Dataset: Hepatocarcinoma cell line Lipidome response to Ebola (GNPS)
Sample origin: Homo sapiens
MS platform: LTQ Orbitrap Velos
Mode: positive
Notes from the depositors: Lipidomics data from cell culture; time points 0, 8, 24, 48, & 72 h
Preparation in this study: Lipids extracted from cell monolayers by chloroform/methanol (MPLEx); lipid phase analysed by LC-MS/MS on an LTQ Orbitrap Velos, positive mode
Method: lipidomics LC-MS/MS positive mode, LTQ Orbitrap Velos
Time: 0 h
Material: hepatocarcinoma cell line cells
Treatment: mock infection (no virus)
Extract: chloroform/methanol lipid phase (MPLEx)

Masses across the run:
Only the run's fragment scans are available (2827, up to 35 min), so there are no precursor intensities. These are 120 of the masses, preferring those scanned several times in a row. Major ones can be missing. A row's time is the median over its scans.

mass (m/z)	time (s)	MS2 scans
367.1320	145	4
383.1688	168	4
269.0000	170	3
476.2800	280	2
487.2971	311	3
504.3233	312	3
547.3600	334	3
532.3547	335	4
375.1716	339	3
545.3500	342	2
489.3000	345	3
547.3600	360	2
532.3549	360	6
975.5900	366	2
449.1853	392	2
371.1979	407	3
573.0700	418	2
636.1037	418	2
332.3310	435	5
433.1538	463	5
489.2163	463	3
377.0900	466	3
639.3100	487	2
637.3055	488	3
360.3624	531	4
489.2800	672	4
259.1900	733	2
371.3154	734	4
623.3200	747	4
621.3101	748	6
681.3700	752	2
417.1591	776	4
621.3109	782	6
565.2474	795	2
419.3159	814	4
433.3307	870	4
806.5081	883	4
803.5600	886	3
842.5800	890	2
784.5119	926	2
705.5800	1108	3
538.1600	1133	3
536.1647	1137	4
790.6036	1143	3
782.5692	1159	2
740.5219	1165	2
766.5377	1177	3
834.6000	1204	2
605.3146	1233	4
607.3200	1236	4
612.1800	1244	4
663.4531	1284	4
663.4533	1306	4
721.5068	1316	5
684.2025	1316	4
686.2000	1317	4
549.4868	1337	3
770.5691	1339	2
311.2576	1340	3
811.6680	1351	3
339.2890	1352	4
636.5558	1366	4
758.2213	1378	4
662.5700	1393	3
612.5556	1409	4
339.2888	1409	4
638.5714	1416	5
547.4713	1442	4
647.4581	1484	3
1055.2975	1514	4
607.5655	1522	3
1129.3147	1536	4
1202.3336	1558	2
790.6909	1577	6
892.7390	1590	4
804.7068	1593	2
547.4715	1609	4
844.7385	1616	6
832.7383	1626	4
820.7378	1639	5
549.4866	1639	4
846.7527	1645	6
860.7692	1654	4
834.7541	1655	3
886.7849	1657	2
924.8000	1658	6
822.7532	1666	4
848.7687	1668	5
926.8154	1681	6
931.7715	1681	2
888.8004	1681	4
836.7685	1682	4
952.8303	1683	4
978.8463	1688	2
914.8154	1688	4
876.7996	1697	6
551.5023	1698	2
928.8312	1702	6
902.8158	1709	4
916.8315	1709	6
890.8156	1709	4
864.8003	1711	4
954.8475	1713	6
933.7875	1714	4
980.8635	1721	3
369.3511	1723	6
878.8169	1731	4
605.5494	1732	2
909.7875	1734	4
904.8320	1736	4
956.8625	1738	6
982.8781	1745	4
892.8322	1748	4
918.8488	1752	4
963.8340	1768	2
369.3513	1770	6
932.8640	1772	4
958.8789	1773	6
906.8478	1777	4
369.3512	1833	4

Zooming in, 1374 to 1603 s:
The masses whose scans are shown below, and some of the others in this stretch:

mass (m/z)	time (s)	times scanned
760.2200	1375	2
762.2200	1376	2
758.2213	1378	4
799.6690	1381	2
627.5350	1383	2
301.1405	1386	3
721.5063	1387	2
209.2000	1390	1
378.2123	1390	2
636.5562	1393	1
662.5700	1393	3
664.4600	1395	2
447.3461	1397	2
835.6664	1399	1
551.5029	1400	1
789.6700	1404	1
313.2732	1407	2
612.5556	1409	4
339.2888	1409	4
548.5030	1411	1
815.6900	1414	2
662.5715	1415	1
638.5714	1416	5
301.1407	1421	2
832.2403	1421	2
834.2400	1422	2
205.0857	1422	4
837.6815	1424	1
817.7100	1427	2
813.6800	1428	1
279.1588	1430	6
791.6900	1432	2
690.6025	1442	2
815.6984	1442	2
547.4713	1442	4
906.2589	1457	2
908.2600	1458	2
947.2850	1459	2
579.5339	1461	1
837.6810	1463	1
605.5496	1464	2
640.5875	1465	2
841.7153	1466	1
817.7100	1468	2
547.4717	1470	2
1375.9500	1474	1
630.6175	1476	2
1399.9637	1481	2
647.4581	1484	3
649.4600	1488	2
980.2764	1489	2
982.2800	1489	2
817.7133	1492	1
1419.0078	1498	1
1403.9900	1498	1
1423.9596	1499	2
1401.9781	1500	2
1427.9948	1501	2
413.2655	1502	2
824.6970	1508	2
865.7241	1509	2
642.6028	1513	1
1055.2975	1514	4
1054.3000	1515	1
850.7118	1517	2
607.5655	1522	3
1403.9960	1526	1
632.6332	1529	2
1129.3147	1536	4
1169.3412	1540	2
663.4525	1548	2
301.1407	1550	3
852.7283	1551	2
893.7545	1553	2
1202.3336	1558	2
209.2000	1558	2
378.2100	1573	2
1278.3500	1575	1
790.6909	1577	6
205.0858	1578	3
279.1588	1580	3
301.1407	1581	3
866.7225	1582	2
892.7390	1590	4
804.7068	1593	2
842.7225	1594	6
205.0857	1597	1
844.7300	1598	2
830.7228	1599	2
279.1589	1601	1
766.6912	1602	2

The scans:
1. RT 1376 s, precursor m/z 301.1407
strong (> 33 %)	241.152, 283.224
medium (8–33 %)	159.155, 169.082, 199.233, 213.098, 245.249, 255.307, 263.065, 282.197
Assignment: Ion formula C16H22NaO4+; adduct and structure open. This ion alone may not settle the call.

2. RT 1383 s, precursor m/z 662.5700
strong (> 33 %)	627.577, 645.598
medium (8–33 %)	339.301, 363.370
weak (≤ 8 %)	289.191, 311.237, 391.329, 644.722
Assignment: Best ion formula, uncertain: C41H76NO5+. A better scan would help confirm this. Some main peaks are unassigned, so the spectrum may be mixed.

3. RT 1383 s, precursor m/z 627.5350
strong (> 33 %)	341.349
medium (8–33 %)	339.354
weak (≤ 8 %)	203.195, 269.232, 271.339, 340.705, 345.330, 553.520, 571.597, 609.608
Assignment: Ion formula C41H71O4+; adduct and structure open. A better scan would help confirm this. Some main peaks are unassigned, so the spectrum may be mixed.

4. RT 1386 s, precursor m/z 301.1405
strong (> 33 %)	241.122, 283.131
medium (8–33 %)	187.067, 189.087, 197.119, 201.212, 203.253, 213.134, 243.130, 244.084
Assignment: Best ion formula, uncertain: C16H22NaO4+.
Annotated peaks: m/z 283.131 C16H20NaO3+ (loss of H2O) | m/z 241.122 C16H17O2+

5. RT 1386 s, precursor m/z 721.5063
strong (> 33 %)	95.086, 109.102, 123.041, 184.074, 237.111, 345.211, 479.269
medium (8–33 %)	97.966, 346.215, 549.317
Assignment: By mass alone: 109.102 C8H13+, 95.086 C7H11+.

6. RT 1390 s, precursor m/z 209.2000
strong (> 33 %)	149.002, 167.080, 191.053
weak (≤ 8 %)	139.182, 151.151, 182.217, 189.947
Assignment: Reads as siloxane background ion. A better scan would help confirm this.

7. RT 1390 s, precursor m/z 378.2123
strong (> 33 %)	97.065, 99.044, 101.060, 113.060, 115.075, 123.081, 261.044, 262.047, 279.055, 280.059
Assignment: By mass alone: 123.081 C8H11O+, 115.075 C6H11O2+, 113.060 C6H9O2+, 101.060 C5H9O2+, 99.044 C5H7O2+, 97.065 C6H9O+.

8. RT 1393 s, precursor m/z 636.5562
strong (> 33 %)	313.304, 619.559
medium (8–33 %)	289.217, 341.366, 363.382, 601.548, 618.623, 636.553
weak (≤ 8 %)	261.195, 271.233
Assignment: Best ion formula, uncertain: C39H74NO5+. A better scan would help confirm this. Some main peaks are unassigned, so the spectrum may be mixed.

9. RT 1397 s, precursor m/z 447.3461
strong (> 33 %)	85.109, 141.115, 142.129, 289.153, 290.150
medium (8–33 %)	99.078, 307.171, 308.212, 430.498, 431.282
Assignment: Best ion formula, uncertain: C28H47O4+. Some main peaks are unassigned, so the spectrum may be mixed.

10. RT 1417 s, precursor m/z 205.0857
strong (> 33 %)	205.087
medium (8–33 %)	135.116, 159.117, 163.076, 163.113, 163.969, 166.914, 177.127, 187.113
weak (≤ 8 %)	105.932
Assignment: Neutral losses: C2H2O to 163.076.

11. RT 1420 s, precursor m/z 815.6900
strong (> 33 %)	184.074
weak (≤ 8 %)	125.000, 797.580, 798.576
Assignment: Probably SM 42:2;O2, C47H93N2O6P, as [M+H]+. What was isolated is the M+2 isotope of that ion.

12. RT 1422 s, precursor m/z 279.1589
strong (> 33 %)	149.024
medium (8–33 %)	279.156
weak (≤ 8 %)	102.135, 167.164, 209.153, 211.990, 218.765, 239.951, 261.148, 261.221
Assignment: C16H23O4+; most likely C16H22O4 as [M+H]+. No structure assigned. Class: Benzene and substituted derivatives. A better scan would help confirm this.
Structure candidates for C16H22O4 [M+H]+, most likely first: Dibutyl phthalate, CCCCOC(=O)c1ccccc1C(=O)OCCCC (29%) | Diisobutyl phthalate, CC(C)COC(=O)c1ccccc1C(=O)OCC(C)C (7%) | Octyl hydrogen phthalate, CCCCCCCCOC(=O)c1ccccc1C(=O)O (6%) | none of these (58%)
Annotated peaks: m/z 279.156 C16H23O4+ (precursor) | m/z 149.024 C8H5O3+ (loss of C8H18O)

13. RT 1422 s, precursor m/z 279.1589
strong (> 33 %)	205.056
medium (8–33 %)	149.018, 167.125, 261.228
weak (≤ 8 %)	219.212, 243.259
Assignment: Ion formula C16H23O4+; adduct and structure open. A better scan would help confirm this. Some main peaks are unassigned, so the spectrum may be mixed.

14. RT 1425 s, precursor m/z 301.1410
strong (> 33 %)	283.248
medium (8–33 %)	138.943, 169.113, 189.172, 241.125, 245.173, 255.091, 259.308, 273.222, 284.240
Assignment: Best ion formula, uncertain: C16H22NaO4+. A better scan would help confirm this.

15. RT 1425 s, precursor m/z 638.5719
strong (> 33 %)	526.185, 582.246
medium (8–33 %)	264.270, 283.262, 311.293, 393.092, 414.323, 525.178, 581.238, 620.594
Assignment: Best ion formula, uncertain: C39H76NO5+. A better scan would help confirm this. Some main peaks are unassigned, so the spectrum may be mixed.

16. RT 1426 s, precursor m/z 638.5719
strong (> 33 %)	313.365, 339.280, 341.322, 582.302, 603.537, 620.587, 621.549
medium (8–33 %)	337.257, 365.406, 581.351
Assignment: C39H76NO5+; most likely C39H72O5 as [M+NH4]+. No structure assigned.

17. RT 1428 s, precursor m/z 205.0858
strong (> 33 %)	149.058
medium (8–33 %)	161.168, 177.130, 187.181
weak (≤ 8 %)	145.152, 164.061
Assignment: Best ion formula, uncertain: C12H13O3+. A better scan would help confirm this. Some main peaks are unassigned, so the spectrum may be mixed.

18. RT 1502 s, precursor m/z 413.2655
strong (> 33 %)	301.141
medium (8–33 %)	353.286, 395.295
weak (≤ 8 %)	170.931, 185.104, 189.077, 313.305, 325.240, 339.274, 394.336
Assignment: Best ion formula, uncertain: C24H38NaO4+.
Annotated peaks: m/z 301.141 C16H22NaO4+ (loss of C8H16)

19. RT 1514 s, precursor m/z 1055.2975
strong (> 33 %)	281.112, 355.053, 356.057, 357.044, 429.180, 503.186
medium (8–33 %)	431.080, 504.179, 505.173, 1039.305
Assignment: Reads as siloxane background ion. A better scan would help confirm this.

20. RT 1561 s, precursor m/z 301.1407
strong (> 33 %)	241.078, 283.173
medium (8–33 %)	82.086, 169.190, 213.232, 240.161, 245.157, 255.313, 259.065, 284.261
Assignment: Ion formula C16H22NaO4+; adduct and structure open. This ion alone may not settle the call.

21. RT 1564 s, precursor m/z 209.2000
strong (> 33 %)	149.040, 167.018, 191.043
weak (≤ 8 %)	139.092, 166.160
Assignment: Reads as siloxane background ion. A better scan would help confirm this.

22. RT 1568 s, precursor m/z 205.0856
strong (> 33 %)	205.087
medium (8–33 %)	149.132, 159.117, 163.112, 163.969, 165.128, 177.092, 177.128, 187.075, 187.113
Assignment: Best ion formula, uncertain: C12H13O3+. A better scan would help confirm this.

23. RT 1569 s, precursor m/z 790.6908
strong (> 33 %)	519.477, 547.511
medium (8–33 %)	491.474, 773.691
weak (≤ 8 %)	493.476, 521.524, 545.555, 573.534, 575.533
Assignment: Ion formula C49H92NO6+; adduct and structure open. Class: Glycerolipids. A better scan would help confirm this.
Annotated peaks: m/z 773.691 C49H91NO5+• | m/z 547.511 C36H67O3+ | m/z 519.477 C34H63O3+

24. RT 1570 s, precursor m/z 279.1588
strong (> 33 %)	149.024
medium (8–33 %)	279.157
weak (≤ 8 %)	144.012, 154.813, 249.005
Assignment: C16H23O4+; most likely C16H22O4 as [M+H]+. No structure assigned. Class: Benzene and substituted derivatives.
Structure candidates for C16H22O4 [M+H]+, most likely first: Dibutyl phthalate, CCCCOC(=O)c1ccccc1C(=O)OCCCC (27%) | Diisobutyl phthalate, CC(C)COC(=O)c1ccccc1C(=O)OCC(C)C (7%) | Octyl hydrogen phthalate, CCCCCCCCOC(=O)c1ccccc1C(=O)O (7%) | none of these (59%)
Annotated peaks: m/z 279.157 C16H23O4+ (precursor) | m/z 149.024 C8H5O3+ (loss of C8H18O)

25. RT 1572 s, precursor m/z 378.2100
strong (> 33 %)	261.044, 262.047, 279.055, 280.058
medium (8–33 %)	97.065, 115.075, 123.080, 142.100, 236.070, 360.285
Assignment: By mass alone: 97.065 C6H9O+.

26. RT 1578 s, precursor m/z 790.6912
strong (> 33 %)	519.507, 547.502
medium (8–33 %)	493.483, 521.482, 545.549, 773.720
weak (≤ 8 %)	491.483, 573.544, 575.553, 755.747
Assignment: Ion formula C49H92NO6+; adduct and structure open. A better scan would help confirm this. Some main peaks are unassigned, so the spectrum may be mixed.

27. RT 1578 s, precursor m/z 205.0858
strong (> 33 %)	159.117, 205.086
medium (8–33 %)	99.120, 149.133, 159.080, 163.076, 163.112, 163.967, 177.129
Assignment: Best ion formula, uncertain: C12H13O3+. A better scan would help confirm this.

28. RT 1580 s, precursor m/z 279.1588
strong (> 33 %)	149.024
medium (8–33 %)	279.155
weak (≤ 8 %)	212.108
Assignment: C16H23O4+; most likely C16H22O4 as [M+H]+. No structure assigned. Class: Benzene and substituted derivatives. A better scan would help confirm this.
Structure candidates for C16H22O4 [M+H]+, most likely first: Dibutyl phthalate, CCCCOC(=O)c1ccccc1C(=O)OCCCC (27%) | Diisobutyl phthalate, CC(C)COC(=O)c1ccccc1C(=O)OCC(C)C (7%) | Octyl hydrogen phthalate, CCCCCCCCOC(=O)c1ccccc1C(=O)O (6%) | MEHP, CCCCC(CC)COC(=O)c1ccccc1C(=O)O (5%) | none of these (55%)
Annotated peaks: m/z 149.024 C8H5O3+ (loss of C8H18O)

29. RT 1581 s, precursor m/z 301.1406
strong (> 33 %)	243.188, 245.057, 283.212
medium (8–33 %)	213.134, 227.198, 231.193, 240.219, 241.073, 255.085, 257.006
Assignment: Best ion formula, uncertain: C16H22NaO4+. A better scan would help confirm this.

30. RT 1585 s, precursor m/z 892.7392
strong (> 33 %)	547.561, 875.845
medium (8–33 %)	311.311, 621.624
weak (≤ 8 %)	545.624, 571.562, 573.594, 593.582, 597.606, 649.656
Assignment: Ion formula C57H98NO6+; adduct and structure open. A better scan would help confirm this.

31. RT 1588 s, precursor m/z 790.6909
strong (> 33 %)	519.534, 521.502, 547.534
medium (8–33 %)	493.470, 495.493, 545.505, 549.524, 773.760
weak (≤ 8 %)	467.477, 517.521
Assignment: Ion formula C49H92NO6+; adduct and structure open. A better scan would help confirm this.

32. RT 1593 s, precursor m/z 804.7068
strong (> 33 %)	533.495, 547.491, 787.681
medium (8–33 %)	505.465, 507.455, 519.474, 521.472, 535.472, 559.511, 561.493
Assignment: Best ion formula, uncertain: C50H94NO6+.
Annotated peaks: m/z 787.681 C50H91O6+ (loss of NH3) | m/z 559.511 C37H67O3+ | m/z 535.472 C34H63O4+ | m/z 533.495 C35H65O3+

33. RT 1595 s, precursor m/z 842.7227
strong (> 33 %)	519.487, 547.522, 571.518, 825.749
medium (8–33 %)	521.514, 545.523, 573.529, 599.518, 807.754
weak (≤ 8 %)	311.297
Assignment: Best ion formula, uncertain: C53H96NO6+.

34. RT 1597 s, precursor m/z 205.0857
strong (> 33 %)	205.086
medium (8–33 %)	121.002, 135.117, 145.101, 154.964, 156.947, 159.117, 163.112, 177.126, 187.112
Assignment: Best ion formula, uncertain: C12H13O3+. This spectrum alone may not be enough to confirm it.

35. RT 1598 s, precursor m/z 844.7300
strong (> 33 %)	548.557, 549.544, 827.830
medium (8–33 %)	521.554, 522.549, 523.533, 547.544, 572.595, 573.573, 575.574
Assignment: Best ion formula, uncertain: C53H96NO6+. What was isolated is the M+2 isotope of that ion.

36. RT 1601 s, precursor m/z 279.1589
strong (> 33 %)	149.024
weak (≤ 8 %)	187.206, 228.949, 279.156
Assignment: C16H23O4+; most likely C16H22O4 as [M+H]+. No structure assigned.
Structure candidates for C16H22O4 [M+H]+, most likely first: Dibutyl phthalate, CCCCOC(=O)c1ccccc1C(=O)OCCCC (27%) | Diisobutyl phthalate, CC(C)COC(=O)c1ccccc1C(=O)OCC(C)C (6%) | Octyl hydrogen phthalate, CCCCCCCCOC(=O)c1ccccc1C(=O)O (6%) | none of these (61%)
Annotated peaks: m/z 149.024 C8H5O3+ (loss of C8H18O)

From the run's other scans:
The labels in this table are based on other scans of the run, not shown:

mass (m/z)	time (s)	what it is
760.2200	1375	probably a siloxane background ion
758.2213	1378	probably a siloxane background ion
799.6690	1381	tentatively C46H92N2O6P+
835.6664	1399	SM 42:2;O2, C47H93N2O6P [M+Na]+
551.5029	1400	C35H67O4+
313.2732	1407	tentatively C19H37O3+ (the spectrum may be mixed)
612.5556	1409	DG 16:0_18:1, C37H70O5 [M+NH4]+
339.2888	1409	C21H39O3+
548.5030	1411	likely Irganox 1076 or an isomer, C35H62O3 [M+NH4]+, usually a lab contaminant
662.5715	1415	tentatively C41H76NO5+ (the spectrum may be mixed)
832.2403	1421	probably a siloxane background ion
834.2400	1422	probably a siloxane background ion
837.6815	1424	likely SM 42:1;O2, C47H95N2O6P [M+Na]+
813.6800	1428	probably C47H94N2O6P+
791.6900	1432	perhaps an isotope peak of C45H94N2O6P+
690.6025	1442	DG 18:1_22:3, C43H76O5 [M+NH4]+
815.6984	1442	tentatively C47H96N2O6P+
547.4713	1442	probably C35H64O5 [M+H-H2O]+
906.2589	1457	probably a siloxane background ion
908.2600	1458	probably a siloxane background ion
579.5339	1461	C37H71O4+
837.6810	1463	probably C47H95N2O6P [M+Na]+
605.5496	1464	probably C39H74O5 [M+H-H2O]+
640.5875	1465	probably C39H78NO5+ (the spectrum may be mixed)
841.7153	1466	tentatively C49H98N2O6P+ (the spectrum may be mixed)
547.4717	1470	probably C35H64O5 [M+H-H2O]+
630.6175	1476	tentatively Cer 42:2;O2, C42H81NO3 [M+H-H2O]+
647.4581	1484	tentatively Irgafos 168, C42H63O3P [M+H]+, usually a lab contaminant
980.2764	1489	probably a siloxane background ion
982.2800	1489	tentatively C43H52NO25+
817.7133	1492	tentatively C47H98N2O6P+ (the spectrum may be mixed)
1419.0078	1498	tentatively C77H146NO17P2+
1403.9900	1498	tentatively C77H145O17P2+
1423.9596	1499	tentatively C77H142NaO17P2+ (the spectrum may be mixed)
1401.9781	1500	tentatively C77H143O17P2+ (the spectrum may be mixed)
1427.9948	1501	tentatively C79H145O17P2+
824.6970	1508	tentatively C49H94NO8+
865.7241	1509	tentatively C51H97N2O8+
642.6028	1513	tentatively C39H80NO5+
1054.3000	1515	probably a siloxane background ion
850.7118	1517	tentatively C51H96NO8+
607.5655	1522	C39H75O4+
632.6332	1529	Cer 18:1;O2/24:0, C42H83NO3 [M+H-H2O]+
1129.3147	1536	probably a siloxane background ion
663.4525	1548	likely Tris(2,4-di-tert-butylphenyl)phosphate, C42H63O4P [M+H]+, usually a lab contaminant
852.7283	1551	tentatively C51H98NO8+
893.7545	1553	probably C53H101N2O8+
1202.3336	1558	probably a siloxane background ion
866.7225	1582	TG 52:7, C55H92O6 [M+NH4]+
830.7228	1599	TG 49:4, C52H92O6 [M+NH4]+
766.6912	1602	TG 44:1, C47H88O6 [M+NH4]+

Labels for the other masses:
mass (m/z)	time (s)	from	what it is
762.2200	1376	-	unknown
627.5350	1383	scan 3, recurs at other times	probably C41H71O4+ (the spectrum may be mixed) (perhaps background, or a peak's tail)
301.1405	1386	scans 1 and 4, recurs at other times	probably C16H22NaO4+ (perhaps background, or a peak's tail)
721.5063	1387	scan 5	unknown
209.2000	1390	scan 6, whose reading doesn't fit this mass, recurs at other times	unknown (perhaps background, or a peak's tail)
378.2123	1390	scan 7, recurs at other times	unknown (perhaps background, or a peak's tail)
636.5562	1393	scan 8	tentatively C39H74NO5+ (the spectrum may be mixed)
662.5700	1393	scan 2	tentatively C41H76NO5+ (the spectrum may be mixed)
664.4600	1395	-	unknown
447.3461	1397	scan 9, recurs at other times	tentatively C28H47O4+ (the spectrum may be mixed) (perhaps background, or a peak's tail)
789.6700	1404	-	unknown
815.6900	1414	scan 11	perhaps an isotope peak of C47H94N2O6P+
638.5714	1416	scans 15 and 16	probably C39H72O5 [M+NH4]+
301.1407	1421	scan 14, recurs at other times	tentatively C16H22NaO4+ (perhaps background, or a peak's tail)
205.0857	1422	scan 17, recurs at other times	tentatively C12H13O3+ (the spectrum may be mixed) (perhaps background, or a peak's tail)
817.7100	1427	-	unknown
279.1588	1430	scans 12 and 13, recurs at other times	probably C16H22O4 [M+H]+ (perhaps background, or a peak's tail)
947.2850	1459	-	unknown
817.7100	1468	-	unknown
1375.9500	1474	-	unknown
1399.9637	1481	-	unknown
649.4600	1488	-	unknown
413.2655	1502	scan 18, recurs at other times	tentatively C24H38NaO4+ (perhaps background, or a peak's tail)
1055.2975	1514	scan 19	probably a siloxane background ion
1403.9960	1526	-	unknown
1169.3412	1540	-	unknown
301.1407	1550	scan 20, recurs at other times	probably C16H22NaO4+ (perhaps background, or a peak's tail)
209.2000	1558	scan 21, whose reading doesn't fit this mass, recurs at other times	unknown (perhaps background, or a peak's tail)
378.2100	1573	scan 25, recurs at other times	unknown (perhaps background, or a peak's tail)
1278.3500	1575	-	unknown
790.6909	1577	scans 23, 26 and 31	probably C49H92NO6+
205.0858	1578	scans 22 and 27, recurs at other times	tentatively C12H13O3+ (perhaps background, or a peak's tail)
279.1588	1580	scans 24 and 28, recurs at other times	probably C16H22O4 [M+H]+ (perhaps background, or a peak's tail)
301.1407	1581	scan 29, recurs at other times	tentatively C16H22NaO4+ (perhaps background, or a peak's tail)
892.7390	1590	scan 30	probably C57H98NO6+
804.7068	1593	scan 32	tentatively C50H94NO6+
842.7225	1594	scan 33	tentatively C53H96NO6+
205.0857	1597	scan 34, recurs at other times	tentatively C12H13O3+ (perhaps background, or a peak's tail)
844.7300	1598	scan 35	perhaps an isotope peak of C53H96NO6+
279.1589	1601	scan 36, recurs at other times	probably C16H22O4 [M+H]+ (perhaps background, or a peak's tail)